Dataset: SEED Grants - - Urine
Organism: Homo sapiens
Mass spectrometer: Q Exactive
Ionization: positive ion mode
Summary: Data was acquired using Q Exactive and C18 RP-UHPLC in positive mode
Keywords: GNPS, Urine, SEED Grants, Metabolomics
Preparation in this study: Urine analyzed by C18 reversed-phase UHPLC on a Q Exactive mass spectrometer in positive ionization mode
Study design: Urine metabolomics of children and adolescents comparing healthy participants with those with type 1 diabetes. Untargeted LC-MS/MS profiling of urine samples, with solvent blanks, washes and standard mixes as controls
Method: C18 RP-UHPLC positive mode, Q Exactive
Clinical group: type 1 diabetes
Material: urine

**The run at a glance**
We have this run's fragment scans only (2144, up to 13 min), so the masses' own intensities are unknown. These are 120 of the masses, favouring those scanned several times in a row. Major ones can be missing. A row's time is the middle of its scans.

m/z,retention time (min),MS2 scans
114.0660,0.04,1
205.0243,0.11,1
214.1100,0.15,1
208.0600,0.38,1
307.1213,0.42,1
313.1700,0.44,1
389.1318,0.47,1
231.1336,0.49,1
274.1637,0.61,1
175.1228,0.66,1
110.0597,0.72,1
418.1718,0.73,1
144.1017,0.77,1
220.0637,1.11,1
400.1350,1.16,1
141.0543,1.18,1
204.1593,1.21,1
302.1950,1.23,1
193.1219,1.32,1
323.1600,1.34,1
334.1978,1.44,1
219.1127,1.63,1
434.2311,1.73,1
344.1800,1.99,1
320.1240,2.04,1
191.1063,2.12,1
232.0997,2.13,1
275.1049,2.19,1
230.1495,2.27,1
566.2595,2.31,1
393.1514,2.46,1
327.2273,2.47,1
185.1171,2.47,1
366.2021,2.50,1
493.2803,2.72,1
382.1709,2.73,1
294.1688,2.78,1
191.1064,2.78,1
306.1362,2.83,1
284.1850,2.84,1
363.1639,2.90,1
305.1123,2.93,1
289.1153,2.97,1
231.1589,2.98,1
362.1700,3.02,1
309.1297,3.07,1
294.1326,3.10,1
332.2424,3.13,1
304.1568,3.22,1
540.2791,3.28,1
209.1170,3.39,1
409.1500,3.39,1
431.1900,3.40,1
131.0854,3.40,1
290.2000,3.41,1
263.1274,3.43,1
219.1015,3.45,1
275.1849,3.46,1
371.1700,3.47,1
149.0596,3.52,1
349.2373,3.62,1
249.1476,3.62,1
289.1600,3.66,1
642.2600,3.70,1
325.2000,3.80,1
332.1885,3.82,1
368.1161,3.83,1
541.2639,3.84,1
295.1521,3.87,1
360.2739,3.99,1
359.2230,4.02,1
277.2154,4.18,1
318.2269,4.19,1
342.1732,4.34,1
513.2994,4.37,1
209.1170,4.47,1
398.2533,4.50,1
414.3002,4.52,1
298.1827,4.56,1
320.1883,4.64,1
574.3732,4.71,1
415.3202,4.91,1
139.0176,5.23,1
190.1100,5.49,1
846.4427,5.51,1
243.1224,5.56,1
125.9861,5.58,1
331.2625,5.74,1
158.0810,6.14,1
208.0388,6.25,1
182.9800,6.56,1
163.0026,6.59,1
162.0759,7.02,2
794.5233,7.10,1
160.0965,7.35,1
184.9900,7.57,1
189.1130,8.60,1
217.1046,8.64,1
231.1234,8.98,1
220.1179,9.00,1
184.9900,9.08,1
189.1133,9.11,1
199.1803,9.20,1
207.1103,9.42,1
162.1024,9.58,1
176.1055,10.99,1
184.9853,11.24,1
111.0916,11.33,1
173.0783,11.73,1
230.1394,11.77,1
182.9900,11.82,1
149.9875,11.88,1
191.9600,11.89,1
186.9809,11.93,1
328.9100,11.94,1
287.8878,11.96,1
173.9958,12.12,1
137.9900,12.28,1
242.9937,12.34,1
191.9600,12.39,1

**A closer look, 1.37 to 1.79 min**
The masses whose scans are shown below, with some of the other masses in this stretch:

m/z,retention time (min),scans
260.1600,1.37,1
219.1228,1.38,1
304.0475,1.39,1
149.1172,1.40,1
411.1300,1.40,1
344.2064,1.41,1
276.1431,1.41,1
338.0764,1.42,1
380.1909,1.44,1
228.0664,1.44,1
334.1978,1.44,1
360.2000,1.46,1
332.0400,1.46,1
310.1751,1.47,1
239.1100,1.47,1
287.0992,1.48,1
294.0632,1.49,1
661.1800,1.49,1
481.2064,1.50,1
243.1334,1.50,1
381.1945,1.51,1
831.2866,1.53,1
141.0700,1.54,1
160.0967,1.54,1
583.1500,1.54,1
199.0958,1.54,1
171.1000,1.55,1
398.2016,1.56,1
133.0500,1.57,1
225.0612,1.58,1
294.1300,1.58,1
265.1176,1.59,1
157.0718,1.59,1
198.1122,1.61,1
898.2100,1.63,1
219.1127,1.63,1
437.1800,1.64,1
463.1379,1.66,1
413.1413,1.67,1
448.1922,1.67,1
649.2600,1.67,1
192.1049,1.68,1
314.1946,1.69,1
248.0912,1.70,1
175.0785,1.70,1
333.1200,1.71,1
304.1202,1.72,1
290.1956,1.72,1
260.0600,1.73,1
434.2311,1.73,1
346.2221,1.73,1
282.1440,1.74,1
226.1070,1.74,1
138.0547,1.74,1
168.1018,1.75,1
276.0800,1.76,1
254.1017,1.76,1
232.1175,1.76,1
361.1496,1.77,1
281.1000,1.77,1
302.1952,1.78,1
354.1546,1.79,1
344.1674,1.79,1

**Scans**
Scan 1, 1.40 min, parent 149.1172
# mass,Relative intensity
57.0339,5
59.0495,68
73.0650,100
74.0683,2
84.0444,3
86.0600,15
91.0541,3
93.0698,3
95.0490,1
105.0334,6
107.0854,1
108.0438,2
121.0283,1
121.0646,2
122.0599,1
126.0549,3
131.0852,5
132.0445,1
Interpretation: Fragment formulas: 73.0650 C4H9O+, 59.0495 C3H7O+, 57.0339 C3H5O+. Ion C7H17O3+, likely [M+H]+ of C7H16O3; structure open. Likely class: Organooxygen compounds.

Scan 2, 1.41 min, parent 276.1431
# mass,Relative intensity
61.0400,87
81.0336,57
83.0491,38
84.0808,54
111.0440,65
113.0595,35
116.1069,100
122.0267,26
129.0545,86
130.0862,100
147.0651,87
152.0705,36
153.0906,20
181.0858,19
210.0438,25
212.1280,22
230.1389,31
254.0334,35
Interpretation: Mass differences fit CH2O2 to 230.1389, CH2O2 + H2O to 212.1280, C6H10O4 to 130.0862. Assigned ions: 147.0651 C6H11O4+, 130.0862 C6H12NO2+, 129.0545 C6H9O3+, 116.1069 C6H14NO+, 111.0440 C6H7O2+, 81.0336 C5H5O+. Best ion formula, uncertain: C12H22NO6+.

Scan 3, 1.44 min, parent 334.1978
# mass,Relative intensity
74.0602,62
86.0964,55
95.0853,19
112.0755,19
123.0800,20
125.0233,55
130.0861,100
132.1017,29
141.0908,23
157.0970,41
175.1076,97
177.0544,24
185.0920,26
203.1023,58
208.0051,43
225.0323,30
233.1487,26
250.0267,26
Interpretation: By mass alone: 157.0970 C7H13N2O2+, 130.0861 C6H12NO2+, 125.0233 C6H5O3+, 86.0964 C5H12N+, 74.0602 C3H8NO+. No confident formula. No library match.

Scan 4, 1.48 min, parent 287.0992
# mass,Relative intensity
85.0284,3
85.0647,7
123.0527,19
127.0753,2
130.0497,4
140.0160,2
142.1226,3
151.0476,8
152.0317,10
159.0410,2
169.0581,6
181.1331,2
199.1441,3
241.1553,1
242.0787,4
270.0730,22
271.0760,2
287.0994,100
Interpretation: Peaks explained: 270.0730 C13H13NNaO4+, 169.0581 C5H10N2NaO3+, 152.0317 C5H7NNaO3+, 151.0476 C5H8N2NaO2+, 123.0527 C4H8N2NaO+, 85.0647 C5H9O+. C13H16N2O4, seen as [M+Na]+; assigned to Phenylacetylglutamine, NC(=O)CCC(NC(=O)Cc1ccccc1)C(=O)O. Likely class: Carboxylic acids and derivatives.
Candidates for C13H16N2O4 [M+Na]+, with the chance of each:
  0.91 Phenylacetylglutamine, NC(=O)CCC(NC(=O)Cc1ccccc1)C(=O)O
  0.09 not listed

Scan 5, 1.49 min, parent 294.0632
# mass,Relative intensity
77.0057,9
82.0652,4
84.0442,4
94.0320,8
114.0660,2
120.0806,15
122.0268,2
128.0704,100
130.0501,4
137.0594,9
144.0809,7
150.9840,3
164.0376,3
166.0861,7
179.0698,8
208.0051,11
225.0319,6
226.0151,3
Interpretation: Formula candidates: C10H16NO7S+, score 0.73. The first would be C10H15NO7S as [M+H]+. If C10H16NO7S+: assigned ions: 208.0051 C9H6NO3S+, 137.0594 C8H9O2+, 128.0704 C6H10NO2+, 120.0806 C8H10N+, 94.0320 C2H8NOS+, 77.0057 C2H5OS+. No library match.

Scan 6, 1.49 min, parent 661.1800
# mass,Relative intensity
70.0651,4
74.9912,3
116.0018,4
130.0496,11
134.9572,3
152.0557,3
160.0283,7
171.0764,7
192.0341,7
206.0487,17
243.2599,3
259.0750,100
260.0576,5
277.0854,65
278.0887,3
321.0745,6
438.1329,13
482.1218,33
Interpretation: By mass alone: 171.0764 C7H11N2O3+, 130.0496 C5H8NO3+. No confident formula. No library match.

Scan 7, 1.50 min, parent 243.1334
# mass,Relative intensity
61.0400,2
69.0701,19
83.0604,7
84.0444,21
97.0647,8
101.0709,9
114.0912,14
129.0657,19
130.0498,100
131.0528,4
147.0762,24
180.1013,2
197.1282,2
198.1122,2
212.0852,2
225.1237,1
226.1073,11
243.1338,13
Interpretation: Peaks explained: 147.0762 C5H11N2O3+, 130.0498 C5H8NO3+, 84.0444 C4H6NO+. Ion C11H19N2O4+, likely [M+H]+ of C11H18N2O4; structure open. Likely class: Carboxylic acids and derivatives.

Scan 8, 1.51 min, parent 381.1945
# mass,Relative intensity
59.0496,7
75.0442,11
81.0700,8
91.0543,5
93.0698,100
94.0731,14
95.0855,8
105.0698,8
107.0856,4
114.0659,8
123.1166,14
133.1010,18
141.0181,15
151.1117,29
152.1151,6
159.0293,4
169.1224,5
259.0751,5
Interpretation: Ion C16H30NO9+, likely [M+NH4]+ of C16H26O9; structure open. The selected precursor is its M+1 isotope peak.

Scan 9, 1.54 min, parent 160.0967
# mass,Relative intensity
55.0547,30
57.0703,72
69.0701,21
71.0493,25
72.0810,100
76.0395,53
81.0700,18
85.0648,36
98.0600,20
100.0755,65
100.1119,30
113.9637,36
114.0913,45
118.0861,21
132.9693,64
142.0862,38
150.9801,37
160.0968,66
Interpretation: Assigned ions: 72.0810 C4H10N+, 57.0703 C4H9+. Ion C7H14NO3+, likely [M+H]+ of C7H13NO3; structure open.
Candidates for C7H13NO3 [M+H]+, with the chance of each:
  0.08 Gly-C5:0, CCCCC(=O)NCC(=O)O
  0.04 Isovalerylglycine, CC(C)CC(=O)NCC(=O)O
  0.03 2-methylbutyrylglycine, CCC(C)C(=O)NCC(=O)O
  0.85 not listed

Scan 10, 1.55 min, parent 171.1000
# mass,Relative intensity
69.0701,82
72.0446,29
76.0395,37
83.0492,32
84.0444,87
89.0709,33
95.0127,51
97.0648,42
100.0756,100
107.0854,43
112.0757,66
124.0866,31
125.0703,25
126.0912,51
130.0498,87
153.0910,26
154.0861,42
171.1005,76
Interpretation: By mass alone: 126.0912 C7H12NO+, 112.0757 C6H10NO+, 107.0854 C8H11+, 100.0756 C5H10NO+, 69.0701 C5H9+. No confident formula. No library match.

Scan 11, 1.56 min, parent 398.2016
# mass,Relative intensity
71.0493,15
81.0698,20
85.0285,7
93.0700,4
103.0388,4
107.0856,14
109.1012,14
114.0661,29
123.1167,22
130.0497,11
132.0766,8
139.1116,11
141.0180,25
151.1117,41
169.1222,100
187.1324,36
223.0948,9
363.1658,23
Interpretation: Assigned ions: 187.1324 C10H19O3+, 169.1222 C10H17O2+, 151.1117 C10H15O+, 141.0180 C6H5O4+. Ion C16H32NO10+, likely [M+NH4]+ of C16H28O10; structure open.

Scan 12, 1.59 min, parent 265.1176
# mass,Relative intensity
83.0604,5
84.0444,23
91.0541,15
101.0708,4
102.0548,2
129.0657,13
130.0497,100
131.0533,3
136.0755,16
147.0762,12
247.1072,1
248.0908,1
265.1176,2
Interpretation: Neutral losses: C5H7NO3 (pyroglutamic acid) to 136.0755. Diagnostic: 91.0541 benzyl/tropylium. [M+H]+ of Phenylacetylglutamine (C13H16N2O4); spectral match. NC(=O)CCC(NC(=O)Cc1ccccc1)C(=O)O Isomers are not excluded. (Organic acids and derivatives / Carboxylic acids and derivatives)

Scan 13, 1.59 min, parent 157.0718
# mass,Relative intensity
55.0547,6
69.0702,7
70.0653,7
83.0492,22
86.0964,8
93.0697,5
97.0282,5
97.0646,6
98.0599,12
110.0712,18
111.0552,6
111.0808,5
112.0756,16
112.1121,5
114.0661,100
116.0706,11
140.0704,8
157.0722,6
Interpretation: Peaks explained: 114.0661 C4H8N3O+, 70.0653 C4H8N+. Ion formula C5H9N4O2+; adduct and structure open.

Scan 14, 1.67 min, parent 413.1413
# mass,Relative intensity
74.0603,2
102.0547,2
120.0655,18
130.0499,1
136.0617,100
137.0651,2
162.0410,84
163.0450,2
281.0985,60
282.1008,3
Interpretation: Assigned ions: 162.0410 C6H4N5O+, 136.0617 C5H6N5+, 120.0655 C4H10NO3+. [M+H]+, C15H20N6O8, CC(O)C(NC(=O)Nc1ncnc2c1ncn2C1OC(CO)C(O)C1O)C(=O)O, N6-Threonylcarbamoyladenosine [level 2]. Class: Nucleosides, nucleotides, and analogues > Purine nucleosides.

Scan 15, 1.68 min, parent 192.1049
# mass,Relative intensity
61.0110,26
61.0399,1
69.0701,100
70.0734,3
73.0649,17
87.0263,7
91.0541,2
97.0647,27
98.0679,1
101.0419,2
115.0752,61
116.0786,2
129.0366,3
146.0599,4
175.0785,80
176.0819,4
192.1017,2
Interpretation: Fragments: 175.0785 C8H15O2S+, 69.0701 C5H9+. Ion formula C8H18NO2S+; adduct and structure open.

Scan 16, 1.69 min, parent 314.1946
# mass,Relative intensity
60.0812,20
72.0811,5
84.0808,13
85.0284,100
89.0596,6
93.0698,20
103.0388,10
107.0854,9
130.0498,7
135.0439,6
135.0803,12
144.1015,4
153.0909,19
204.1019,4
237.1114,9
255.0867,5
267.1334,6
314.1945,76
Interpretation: Assigned ions: 153.0909 C9H13O2+, 135.0803 C9H11O+, 93.0698 C7H9+, 85.0284 C4H5O2+, 84.0808 C5H10N+, 60.0812 C3H10N+. CAR 9:2;O, C16H27NO5, [M+H]+; acylcarnitine by its class-specific fragments. Only the carbons, unsaturation and extra oxygens of the chain are known.

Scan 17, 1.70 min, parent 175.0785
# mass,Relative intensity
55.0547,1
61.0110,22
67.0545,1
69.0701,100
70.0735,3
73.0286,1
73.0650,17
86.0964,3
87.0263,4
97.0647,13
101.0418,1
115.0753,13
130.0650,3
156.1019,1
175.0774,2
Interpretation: Fragment formulas: 97.0647 C6H9O+, 73.0650 C4H9O+, 69.0701 C5H9+, 61.0110 C2H5S+. Ion formula C8H15O2S+; adduct and structure open.

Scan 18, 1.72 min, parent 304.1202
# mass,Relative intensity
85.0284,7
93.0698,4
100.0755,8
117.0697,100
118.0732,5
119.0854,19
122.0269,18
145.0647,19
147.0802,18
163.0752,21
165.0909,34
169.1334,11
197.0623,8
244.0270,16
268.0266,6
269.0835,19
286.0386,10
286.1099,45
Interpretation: Mass differences fit H2O to 286.1099, H2O + NH3 to 269.0835. Formula candidates: C13H22NO5S+, score 0.84. If C13H22NO5S+: assigned product ions: 286.1099 C13H20NO4S+, 269.0835 C13H17O4S+, 165.0909 C10H13O2+, 163.0752 C10H11O2+, 145.0647 C10H9O+, 117.0697 C9H9+. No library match.

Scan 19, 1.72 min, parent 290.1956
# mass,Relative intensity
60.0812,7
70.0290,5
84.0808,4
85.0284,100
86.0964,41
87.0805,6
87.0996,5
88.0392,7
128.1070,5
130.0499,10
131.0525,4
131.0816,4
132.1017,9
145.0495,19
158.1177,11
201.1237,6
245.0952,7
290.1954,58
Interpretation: Fragments: 158.1177 C8H16NO2+, 145.0495 C6H9O4+, 132.1017 C6H14NO2+, 130.0499 C5H8NO3+, 86.0964 C5H12N+, 85.0284 C4H5O2+. CAR 7:0;O, C14H27NO5, [M+H]+; acylcarnitine by its class-specific fragments. The places of the oxygens and of any double bond are not determined.

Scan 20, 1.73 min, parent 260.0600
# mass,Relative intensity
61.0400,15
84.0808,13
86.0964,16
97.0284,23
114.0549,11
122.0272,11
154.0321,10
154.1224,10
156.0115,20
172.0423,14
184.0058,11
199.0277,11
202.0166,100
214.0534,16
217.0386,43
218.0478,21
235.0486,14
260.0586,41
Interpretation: Assigned product ions: 202.0166 C7H8NO4S+, 97.0284 C5H5O2+. Ion C10H14NO5S+, likely [M+H]+ of C10H13NO5S; structure open. Likely class: Carboxylic acids and derivatives.

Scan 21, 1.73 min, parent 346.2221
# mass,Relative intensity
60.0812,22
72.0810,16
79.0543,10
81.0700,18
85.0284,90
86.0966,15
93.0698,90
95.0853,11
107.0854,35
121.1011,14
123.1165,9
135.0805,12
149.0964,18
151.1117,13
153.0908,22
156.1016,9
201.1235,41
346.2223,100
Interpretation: Assigned product ions: 107.0854 C8H11+, 93.0698 C7H9+, 85.0284 C4H5O2+, 60.0812 C3H10N+. CAR 10:1;O2, C17H31NO6, [M+H]+; acylcarnitine by its class-specific fragments. The places of the oxygens and of any double bond are not determined.

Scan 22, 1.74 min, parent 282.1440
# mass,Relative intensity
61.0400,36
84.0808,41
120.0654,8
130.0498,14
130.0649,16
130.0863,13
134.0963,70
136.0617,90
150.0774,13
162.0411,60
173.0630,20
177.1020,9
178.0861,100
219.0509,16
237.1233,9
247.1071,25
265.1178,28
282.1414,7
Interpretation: Mass differences fit NH3 to 265.1178, H2O + NH3 to 247.1071. Peaks explained: 178.0861 C10H12NO2+, 134.0963 C9H12N+. Ion C13H20N3O4+, likely [M+NH4]+ of C13H16N2O4; structure open.

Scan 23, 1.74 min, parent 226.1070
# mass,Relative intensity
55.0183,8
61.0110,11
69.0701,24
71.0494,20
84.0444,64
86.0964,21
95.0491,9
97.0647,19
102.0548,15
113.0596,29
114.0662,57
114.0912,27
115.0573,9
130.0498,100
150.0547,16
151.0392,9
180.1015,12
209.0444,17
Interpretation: Ion formula C11H16NO4+; adduct and structure open. Likely class: Carboxylic acids and derivatives.

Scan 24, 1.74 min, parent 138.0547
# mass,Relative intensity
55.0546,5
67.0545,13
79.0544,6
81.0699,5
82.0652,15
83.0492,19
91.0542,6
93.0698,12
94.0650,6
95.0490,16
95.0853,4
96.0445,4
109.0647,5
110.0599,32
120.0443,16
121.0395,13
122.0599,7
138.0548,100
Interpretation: Fragment formulas: 120.0443 C7H6NO+, 110.0599 C6H8NO+, 83.0492 C5H7O+. Ion formula C7H8NO2+; adduct and structure open.

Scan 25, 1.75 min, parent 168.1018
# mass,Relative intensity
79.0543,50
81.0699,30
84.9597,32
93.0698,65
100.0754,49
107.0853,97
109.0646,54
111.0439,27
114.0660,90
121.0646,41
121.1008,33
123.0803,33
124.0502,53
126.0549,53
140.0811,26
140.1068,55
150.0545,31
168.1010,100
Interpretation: Peaks explained: 140.1068 C8H14NO+, 109.0646 C7H9O+, 107.0853 C8H11+, 93.0698 C7H9+. Ion formula C9H14NO2+; adduct and structure open. Possibly formed in the source.

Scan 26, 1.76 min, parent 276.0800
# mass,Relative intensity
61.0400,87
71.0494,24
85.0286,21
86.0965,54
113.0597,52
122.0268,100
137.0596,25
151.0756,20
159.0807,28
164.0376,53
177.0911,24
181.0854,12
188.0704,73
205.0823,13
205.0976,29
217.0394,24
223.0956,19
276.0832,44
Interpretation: Formula candidates: C13H14N3O2S+, score 0.88. The first would be C13H13N3O2S as [M+H]+. If C13H14N3O2S+: fragment formulas: 205.0976 C11H13N2O2+, 188.0704 C11H10NO2+, 159.0807 C11H11O+, 137.0596 C8H9O2+, 122.0268 C3H8NO2S+, 113.0597 C6H9O2+. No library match.

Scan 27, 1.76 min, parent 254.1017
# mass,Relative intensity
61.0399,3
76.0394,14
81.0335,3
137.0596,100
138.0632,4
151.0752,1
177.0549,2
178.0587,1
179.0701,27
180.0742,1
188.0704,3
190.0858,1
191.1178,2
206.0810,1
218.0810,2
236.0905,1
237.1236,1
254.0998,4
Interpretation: Assigned product ions: 179.0701 C10H11O3+, 137.0596 C8H9O2+, 76.0394 C2H6NO2+. Ion C12H16NO5+, likely [M+H]+ of C12H15NO5; structure open. Likely class: Carboxylic acids and derivatives.
Candidates for C12H15NO5 [M+H]+, with the chance of each:
  0.15 2-[3-(4-hydroxy-3-methoxyphenyl)propanoylamino]acetic acid, COc1cc(CCC(=O)NCC(=O)O)ccc1O (in silico)
  0.85 not listed

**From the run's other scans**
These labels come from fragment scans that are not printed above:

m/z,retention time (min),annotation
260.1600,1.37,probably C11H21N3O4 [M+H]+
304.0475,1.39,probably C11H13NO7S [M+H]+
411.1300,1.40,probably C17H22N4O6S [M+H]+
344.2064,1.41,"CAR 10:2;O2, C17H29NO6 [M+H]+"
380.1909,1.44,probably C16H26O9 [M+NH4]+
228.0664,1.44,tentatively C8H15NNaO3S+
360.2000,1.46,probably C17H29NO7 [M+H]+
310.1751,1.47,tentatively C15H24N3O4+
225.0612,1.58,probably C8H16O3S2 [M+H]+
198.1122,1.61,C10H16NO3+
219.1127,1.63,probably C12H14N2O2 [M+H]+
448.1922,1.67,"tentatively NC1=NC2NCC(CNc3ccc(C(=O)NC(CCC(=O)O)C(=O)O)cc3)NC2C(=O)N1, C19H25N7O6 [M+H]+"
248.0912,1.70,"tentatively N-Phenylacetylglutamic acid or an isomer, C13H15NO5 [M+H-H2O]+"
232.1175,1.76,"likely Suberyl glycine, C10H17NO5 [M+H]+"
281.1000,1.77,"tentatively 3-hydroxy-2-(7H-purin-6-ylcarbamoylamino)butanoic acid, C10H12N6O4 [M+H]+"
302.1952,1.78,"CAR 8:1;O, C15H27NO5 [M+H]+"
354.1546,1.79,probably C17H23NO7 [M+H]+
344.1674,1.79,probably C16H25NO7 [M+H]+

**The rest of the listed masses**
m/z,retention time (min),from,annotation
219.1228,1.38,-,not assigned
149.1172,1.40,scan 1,probably C7H16O3 [M+H]+
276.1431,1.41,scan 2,tentatively C12H22NO6+
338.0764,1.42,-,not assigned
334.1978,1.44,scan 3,not assigned
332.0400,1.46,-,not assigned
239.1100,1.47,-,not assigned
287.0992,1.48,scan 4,"Phenylacetylglutamine, C13H16N2O4 [M+Na]+"
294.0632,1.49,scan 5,not assigned
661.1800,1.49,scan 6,not assigned
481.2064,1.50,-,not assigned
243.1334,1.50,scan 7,probably C11H18N2O4 [M+H]+
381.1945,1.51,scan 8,perhaps an isotope peak of C16H30NO9+
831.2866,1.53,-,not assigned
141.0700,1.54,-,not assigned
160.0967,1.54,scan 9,probably C7H13NO3 [M+H]+
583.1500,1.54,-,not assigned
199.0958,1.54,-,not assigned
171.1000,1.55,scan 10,not assigned
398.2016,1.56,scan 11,probably C16H28O10 [M+NH4]+
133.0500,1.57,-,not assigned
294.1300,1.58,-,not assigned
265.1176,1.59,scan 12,"putatively Phenylacetylglutamine, C13H16N2O4 [M+H]+"
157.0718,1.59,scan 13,C5H9N4O2+
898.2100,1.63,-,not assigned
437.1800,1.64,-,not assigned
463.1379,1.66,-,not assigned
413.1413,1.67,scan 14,"putatively N6-Threonylcarbamoyladenosine, C15H20N6O8 [M+H]+"
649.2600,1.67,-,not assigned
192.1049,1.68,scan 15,C8H18NO2S+
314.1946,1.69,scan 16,"CAR 9:2;O, C16H27NO5 [M+H]+"
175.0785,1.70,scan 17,C8H15O2S+
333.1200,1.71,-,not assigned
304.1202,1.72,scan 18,not assigned
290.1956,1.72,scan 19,"CAR 7:0;O, C14H27NO5 [M+H]+"
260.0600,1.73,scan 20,probably C10H13NO5S [M+H]+
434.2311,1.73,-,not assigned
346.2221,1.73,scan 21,"CAR 10:1;O2, C17H31NO6 [M+H]+"
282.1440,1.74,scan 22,probably C13H16N2O4 [M+NH4]+
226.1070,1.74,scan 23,C11H16NO4+
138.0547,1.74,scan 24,C7H8NO2+
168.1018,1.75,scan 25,C9H14NO2+
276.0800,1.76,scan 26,not assigned
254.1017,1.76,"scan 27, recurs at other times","probably C12H15NO5 [M+H]+ (perhaps background, or a peak's tail)"
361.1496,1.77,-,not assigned